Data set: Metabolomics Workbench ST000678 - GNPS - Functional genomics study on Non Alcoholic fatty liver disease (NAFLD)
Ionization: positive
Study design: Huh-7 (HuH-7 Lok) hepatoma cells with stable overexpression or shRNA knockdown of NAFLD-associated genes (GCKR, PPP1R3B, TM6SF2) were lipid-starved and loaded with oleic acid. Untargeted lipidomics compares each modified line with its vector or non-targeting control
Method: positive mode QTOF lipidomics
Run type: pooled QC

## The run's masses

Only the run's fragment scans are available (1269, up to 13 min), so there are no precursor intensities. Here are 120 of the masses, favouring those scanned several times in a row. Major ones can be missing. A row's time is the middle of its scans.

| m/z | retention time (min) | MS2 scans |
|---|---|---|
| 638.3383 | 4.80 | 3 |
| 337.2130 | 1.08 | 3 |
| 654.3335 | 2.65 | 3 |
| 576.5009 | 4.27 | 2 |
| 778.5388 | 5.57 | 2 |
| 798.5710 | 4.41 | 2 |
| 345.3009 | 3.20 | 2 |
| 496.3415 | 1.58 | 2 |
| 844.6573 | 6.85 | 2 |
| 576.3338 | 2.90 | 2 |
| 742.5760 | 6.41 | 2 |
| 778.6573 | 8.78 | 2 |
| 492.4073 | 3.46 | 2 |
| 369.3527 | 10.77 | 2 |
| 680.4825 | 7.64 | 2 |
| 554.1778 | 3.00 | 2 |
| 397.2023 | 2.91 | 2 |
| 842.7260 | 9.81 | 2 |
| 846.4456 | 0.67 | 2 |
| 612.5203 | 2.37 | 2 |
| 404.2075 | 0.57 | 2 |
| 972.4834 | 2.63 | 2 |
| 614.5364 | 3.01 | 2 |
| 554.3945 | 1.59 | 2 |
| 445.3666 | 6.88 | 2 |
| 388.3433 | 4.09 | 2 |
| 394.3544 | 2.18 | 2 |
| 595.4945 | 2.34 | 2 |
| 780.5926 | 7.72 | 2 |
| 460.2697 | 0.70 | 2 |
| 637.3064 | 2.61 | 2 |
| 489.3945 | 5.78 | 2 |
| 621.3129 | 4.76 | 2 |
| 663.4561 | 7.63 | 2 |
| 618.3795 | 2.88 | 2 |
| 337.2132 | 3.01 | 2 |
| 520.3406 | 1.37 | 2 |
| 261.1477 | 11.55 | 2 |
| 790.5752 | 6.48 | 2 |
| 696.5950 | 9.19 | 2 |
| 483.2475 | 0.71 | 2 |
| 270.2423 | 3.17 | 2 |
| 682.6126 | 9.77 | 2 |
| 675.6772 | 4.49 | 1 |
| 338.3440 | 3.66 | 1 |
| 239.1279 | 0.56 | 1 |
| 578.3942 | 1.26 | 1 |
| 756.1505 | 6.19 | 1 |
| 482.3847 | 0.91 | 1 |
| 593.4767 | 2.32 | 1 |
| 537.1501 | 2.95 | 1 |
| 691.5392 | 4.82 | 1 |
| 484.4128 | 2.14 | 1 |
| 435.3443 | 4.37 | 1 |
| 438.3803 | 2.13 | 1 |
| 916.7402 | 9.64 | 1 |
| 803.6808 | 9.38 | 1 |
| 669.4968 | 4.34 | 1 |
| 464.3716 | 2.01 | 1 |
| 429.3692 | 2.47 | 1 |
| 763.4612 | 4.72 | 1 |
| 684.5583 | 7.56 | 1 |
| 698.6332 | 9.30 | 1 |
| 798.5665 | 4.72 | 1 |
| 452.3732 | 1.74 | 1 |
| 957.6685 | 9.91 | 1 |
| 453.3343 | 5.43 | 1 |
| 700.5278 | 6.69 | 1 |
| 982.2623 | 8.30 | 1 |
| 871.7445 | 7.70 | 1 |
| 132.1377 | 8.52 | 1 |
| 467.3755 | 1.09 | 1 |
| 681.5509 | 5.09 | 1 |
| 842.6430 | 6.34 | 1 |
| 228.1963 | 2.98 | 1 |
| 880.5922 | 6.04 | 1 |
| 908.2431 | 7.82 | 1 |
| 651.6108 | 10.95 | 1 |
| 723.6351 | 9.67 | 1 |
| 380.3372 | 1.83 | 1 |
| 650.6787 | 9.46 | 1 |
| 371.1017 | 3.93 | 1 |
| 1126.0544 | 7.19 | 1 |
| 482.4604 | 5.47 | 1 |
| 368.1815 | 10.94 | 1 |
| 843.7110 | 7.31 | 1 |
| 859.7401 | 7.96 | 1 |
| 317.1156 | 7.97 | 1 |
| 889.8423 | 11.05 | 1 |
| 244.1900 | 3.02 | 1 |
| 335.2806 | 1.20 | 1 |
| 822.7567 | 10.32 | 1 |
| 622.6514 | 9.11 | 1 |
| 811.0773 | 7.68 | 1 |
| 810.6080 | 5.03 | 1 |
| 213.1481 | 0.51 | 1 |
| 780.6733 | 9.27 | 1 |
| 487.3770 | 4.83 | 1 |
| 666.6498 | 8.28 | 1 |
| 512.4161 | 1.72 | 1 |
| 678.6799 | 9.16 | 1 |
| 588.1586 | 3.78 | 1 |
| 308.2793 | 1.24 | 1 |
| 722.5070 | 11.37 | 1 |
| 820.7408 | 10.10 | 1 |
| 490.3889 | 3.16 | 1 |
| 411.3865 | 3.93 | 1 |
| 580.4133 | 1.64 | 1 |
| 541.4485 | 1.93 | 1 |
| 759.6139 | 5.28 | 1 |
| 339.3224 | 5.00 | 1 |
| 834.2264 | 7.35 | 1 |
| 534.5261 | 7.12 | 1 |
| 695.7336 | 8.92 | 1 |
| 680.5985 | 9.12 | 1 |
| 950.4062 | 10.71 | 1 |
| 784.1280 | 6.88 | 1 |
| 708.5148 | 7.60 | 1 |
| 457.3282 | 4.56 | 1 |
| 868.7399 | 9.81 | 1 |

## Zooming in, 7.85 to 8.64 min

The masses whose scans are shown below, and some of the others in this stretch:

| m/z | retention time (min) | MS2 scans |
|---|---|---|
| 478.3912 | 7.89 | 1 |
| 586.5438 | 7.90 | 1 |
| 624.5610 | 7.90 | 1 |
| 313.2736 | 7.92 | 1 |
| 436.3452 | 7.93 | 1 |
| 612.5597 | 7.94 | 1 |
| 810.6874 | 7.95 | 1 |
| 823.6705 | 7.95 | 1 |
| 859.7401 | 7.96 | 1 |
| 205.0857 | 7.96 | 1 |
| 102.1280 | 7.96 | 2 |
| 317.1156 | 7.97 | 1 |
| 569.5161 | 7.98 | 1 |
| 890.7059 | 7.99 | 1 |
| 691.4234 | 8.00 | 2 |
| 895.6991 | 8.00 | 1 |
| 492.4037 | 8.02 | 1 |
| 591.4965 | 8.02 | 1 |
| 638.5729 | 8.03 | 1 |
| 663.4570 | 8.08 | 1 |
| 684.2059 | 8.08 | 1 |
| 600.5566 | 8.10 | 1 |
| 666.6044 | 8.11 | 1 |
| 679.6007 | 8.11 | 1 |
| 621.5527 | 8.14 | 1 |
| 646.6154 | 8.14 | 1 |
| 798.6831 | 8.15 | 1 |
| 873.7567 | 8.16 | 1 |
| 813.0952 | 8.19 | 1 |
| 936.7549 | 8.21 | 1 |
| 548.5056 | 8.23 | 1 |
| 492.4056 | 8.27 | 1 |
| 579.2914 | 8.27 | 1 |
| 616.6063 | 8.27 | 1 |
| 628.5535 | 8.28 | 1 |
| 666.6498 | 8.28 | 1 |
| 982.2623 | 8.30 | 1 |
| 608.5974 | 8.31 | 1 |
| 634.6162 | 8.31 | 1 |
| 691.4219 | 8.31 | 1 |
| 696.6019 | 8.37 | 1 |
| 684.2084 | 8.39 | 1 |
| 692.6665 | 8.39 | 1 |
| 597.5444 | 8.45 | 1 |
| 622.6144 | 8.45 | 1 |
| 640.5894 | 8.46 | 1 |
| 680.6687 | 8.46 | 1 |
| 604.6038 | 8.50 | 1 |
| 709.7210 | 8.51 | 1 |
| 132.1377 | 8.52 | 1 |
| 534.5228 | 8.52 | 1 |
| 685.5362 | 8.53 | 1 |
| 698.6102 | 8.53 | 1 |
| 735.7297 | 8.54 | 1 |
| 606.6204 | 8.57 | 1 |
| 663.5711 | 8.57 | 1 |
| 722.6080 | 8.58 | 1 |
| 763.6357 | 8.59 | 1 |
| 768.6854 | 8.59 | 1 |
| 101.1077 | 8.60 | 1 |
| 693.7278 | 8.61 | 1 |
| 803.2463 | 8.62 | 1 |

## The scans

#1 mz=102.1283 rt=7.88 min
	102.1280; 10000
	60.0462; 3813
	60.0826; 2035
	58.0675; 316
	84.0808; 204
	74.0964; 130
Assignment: Tentative composition C6H16N+.

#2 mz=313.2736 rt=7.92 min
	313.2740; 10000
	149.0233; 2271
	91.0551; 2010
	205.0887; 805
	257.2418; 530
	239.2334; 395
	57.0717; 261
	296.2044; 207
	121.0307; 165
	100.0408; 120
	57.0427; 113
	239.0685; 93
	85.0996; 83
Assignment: Tentative composition C19H37O3+. A better scan would help confirm this.

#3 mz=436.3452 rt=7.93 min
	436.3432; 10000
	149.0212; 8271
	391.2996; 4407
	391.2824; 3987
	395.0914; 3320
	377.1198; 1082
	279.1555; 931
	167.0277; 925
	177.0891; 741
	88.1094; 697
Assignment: The ion is C26H46NO4+. A better scan would help confirm this.

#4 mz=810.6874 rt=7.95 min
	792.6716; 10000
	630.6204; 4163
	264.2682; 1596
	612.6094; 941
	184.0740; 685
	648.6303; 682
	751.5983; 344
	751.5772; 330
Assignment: Tentatively the lipid HexCer 42:2;O2 (C48H91NO8, [M+H]+). Confidence 0.55.
Peak formulas, by exact mass:
264.2682 C18H34N+
612.6094 C42H78NO+ loss of C6H14O7
630.6204 C42H80NO2+ loss of C6H12O6
648.6303 C42H82NO3+ loss of C6H10O5
792.6716 C48H90NO7+ loss of H2O

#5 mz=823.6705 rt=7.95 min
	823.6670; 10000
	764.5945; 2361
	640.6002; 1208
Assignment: [M+Na]+ of SM 41:1;O2, C46H93N2O6P. Confidence 0.95.
Peak formulas, by exact mass:
764.5945 C43H84NNaO6P+ loss of C3H9N
823.6670 C46H93N2NaO6P+ precursor

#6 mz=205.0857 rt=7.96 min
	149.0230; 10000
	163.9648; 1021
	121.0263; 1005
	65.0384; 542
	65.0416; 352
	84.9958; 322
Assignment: [M+H-H2O]+ of C12H14O4; probably Monobutyl phthalate, CCCCOC(=O)c1ccccc1C(=O)O or a near isomer. Confidence 0.82. Likely class: Benzene and substituted derivatives.
Peak formulas, by exact mass:
65.0384 C5H5+ loss of C7H8O3
149.0230 C8H5O3+ loss of C4H8
Structure candidates for C12H14O4 [M+H-H2O]+, most likely first:
Monobutyl phthalate, CCCCOC(=O)c1ccccc1C(=O)O, p=39%
none of these, p=61%

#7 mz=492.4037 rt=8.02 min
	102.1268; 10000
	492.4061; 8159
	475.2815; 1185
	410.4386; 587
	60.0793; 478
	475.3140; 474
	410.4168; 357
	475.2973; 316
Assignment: Tentative composition C30H54NO4+. A better scan would help confirm this. Confidence 0.79.

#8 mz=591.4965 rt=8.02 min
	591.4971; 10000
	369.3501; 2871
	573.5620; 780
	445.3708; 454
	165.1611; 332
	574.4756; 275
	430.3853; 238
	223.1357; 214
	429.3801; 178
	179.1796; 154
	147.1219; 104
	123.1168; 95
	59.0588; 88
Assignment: Tentative composition C35H68NaO5+.
Peak formulas, by exact mass:
179.1796 C13H23+
591.4971 C35H68NaO5+ precursor

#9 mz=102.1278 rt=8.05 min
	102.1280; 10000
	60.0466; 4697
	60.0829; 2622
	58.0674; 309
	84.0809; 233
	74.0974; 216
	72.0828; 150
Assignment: Tentative composition C6H16N+.

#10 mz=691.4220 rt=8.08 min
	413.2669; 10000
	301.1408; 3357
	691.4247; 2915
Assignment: Tentative composition C40H60NaO8+. Confidence 0.65.
Peak formulas, by exact mass:
301.1408 C16H22NaO4+
691.4247 C40H60NaO8+ precursor

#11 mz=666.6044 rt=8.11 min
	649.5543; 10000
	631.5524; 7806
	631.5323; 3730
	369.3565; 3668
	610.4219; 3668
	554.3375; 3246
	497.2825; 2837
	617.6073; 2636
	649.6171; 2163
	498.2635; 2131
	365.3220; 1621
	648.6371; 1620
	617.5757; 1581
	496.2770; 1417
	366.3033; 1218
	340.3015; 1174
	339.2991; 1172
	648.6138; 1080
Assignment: Tentative composition C41H80NO5+. A better scan would help confirm this.

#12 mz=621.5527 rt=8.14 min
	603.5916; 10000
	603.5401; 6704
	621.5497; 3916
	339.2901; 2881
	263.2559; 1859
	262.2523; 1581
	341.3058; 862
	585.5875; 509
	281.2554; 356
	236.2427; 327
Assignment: Tentative composition C39H73O5+.

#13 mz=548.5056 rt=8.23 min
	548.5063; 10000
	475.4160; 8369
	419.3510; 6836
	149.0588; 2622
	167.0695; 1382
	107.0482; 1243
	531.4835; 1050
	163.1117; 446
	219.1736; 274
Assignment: [M+NH4]+ of C35H62O3; probably Irganox 1076, CCCCCCCCCCCCCCCCCCOC(=O)CCc1cc(C(C)(C)C)c(O)c(C(C)(C)C)c1 or a near isomer. Confidence 0.77.
Peak formulas, by exact mass:
107.0482 C7H7O+
149.0588 C9H9O2+
163.1117 C11H15O+
167.0695 C9H11O3+
419.3510 C27H47O3+ loss of C8H19N
475.4160 C31H55O3+ loss of C4H11N
548.5063 C35H66NO3+ precursor

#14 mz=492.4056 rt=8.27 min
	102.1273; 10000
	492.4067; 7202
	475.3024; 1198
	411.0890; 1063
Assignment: Tentative composition C30H54NO4+. A better scan would help confirm this. Confidence 0.80.

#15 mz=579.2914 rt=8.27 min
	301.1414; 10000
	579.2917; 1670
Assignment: Tentative composition C32H44NaO8+. Confidence 0.64.

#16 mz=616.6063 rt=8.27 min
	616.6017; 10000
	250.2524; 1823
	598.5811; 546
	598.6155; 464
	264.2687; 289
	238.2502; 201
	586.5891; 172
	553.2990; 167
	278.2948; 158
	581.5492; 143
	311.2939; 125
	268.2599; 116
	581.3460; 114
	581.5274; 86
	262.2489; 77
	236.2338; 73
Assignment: C41H78NO2+; most likely C41H79NO3 as [M+H-H2O]+. No structure assigned. A better scan would help confirm this. Confidence 0.91.
Peak formulas, by exact mass:
250.2524 C17H32N+
264.2687 C18H34N+
311.2939 C20H39O2+
586.5891 C40H76NO+ loss of CH2O
616.6017 C41H78NO2+ precursor

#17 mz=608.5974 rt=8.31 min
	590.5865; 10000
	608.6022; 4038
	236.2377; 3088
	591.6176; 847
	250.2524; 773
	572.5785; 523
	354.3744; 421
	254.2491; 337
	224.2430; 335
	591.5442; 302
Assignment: Tentatively the lipid Cer 39:1;O2 (C39H77NO3, [M+H]+). Confidence 0.60.
Peak formulas, by exact mass:
236.2377 C16H30N+
250.2524 C17H32N+
354.3744 C23H48NO+
572.5785 C39H74NO+ loss of 2 H2O
590.5865 C39H76NO2+ loss of H2O
608.6022 C39H78NO3+ precursor

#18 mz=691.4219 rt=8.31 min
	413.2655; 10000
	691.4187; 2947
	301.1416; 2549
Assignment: Tentative composition C40H60NaO8+. A better scan would help confirm this. Confidence 0.51.

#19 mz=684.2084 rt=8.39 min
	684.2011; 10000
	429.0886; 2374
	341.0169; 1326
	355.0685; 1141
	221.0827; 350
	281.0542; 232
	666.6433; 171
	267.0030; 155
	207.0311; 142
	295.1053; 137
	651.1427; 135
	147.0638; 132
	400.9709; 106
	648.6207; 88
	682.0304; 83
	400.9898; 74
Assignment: Reads as siloxane background ion. Confidence 0.95.

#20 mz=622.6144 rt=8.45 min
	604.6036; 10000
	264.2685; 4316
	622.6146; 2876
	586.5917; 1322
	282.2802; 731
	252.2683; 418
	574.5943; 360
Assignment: Cer 18:1;O2/22:0, C40H79NO3, [M+H]+; ceramide by its class-specific fragments.
Peak formulas, by exact mass:
252.2683 C17H34N+
264.2685 C18H34N+
282.2802 C18H36NO+
586.5917 C40H76NO+ loss of 2 H2O
604.6036 C40H78NO2+ loss of H2O
622.6146 C40H80NO3+ precursor

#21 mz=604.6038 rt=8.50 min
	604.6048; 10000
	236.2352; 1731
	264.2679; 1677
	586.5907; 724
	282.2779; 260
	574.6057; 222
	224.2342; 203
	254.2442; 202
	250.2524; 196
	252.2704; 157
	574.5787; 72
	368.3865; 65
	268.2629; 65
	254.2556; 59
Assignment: Elutes with scan 20, and together they fit one molecule, C40H79NO3, as [M+H]+ there and [M+H-H2O]+ here. The ion is then C40H78NO2+.
Peak formulas, by exact mass:
250.2524 C17H32N+
264.2679 C18H34N+
282.2779 C18H36NO+
586.5907 C40H76NO+ loss of H2O
604.6048 C40H78NO2+ precursor

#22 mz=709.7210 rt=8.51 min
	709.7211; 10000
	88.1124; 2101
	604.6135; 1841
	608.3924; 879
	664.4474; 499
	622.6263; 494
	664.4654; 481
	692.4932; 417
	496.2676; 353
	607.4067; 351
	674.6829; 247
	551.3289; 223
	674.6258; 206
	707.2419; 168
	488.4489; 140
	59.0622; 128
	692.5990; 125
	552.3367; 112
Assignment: Losses from the precursor: H2O + NH3 to 674.6829. Small ions: 88.1124 C5H14N+.

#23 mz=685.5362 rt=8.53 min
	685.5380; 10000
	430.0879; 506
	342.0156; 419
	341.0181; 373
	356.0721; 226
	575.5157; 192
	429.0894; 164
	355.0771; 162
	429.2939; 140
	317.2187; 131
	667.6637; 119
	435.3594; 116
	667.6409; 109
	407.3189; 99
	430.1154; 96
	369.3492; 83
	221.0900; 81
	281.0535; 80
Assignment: Tentative composition C41H74NaO6+. This ion alone may not settle the call.

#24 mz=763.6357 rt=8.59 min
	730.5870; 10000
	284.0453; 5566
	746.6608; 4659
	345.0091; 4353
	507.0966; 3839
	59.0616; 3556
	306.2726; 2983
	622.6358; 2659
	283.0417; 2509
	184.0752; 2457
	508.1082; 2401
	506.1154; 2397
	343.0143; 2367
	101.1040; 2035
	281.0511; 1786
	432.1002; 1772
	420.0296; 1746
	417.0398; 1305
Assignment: The ion is C49H83N2O4+. This ion alone may not settle the call.

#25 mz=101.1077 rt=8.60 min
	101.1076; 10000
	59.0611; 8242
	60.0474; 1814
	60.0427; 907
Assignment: C5H13N2+; most likely C5H12N2 as [M+H]+. No structure assigned. Confidence 0.95.
Peak formulas, by exact mass:
59.0611 C2H7N2+ loss of C3H6
101.1076 C5H13N2+ precursor

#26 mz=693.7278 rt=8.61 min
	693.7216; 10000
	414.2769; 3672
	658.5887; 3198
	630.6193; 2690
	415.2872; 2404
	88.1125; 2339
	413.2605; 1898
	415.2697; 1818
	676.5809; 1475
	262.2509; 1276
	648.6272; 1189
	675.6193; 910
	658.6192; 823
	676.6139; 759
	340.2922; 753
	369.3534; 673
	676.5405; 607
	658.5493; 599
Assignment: Small ions: 88.1125 C5H14N+.

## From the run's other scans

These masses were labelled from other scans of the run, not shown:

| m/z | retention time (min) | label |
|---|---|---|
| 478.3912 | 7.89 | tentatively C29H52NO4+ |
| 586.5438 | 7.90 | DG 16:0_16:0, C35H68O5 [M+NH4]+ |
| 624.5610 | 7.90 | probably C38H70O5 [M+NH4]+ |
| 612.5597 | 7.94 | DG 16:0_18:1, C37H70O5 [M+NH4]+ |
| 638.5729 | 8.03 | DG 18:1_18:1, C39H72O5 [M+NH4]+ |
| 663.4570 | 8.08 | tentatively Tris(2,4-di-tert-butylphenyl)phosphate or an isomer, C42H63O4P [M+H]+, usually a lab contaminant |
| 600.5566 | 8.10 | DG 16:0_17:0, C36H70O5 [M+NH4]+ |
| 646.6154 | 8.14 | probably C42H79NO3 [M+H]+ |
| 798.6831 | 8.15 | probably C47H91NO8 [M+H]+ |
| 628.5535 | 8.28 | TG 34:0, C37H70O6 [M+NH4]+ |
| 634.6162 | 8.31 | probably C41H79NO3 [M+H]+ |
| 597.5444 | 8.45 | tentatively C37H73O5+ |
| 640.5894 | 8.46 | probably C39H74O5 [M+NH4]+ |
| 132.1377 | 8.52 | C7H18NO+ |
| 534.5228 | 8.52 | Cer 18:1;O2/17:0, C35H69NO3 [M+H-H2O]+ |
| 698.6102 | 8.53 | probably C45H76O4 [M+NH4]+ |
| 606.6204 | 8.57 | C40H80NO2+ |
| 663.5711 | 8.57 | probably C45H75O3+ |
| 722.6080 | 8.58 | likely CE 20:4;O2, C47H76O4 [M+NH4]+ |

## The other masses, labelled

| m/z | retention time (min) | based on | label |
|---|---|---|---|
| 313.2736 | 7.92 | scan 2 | tentatively C19H37O3+ |
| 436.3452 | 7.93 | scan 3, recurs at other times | probably C26H46NO4+ (perhaps background, or a peak's tail) |
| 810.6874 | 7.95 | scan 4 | tentatively HexCer 42:2;O2, C48H91NO8 [M+H]+ |
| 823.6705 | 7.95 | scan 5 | SM 41:1;O2, C46H93N2O6P [M+Na]+ |
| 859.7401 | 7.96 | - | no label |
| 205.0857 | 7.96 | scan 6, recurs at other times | likely Monobutyl phthalate or an isomer, C12H14O4 [M+H-H2O]+, usually a lab contaminant (perhaps background, or a peak's tail) |
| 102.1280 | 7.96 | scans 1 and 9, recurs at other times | tentatively C6H16N+ (perhaps background, or a peak's tail) |
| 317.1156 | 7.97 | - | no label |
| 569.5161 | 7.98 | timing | probably [M+H]+ of the molecule that gives 586.5438 (DG 16:0_16:0) |
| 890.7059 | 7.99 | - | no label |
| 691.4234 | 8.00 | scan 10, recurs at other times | tentatively C40H60NaO8+ (perhaps background, or a peak's tail) |
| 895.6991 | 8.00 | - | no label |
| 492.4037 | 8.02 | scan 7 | tentatively C30H54NO4+ |
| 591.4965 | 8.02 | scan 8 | tentatively C35H68NaO5+ |
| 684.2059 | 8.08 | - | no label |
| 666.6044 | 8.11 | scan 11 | tentatively C41H80NO5+ |
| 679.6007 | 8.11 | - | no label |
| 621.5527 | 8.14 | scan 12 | tentatively C39H73O5+ |
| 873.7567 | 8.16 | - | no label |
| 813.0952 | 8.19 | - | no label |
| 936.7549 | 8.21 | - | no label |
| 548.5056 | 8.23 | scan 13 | likely Irganox 1076 or an isomer, C35H62O3 [M+NH4]+, usually a lab contaminant |
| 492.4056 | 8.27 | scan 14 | tentatively C30H54NO4+ |
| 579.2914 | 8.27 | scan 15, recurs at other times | tentatively C32H44NaO8+ (perhaps background, or a peak's tail) |
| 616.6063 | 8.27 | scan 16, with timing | probably [M+H-H2O]+ of the molecule that gives 634.6162 (C41H79NO3) |
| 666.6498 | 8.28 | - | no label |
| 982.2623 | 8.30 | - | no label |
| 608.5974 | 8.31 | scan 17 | tentatively Cer 39:1;O2, C39H77NO3 [M+H]+ |
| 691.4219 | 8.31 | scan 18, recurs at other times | tentatively C40H60NaO8+ (perhaps background, or a peak's tail) |
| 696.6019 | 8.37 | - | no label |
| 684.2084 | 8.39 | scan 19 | probably a siloxane background ion |
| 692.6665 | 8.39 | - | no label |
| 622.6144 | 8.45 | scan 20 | Cer 18:1;O2/22:0, C40H79NO3 [M+H]+ |
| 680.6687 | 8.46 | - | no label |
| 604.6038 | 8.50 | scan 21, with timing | probably [M+H-H2O]+ of the molecule that gives 622.6144 (Cer 18:1;O2/22:0) |
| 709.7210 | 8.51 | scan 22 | no label |
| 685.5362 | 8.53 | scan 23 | tentatively C41H74NaO6+ |
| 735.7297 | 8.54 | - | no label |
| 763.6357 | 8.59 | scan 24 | probably C49H83N2O4+ |
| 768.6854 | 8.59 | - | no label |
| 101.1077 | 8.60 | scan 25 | probably C5H12N2 [M+H]+ |
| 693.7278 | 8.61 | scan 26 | no label |
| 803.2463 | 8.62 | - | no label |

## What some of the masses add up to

- At 7.90 min, 2 masses probably come from one molecule, DG 16:0_16:0 (C35H68O5): 586.5438 [M+NH4]+ and 569.5161 [M+H]+.
- At 8.31 min, 2 masses probably come from one molecule, C41H79NO3: 634.6162 [M+H]+ and 616.6063 [M+H-H2O]+.
- At 8.45 min, 2 masses probably come from one molecule, Cer 18:1;O2/22:0 (C40H79NO3): 622.6144 [M+H]+ and 604.6038 [M+H-H2O]+.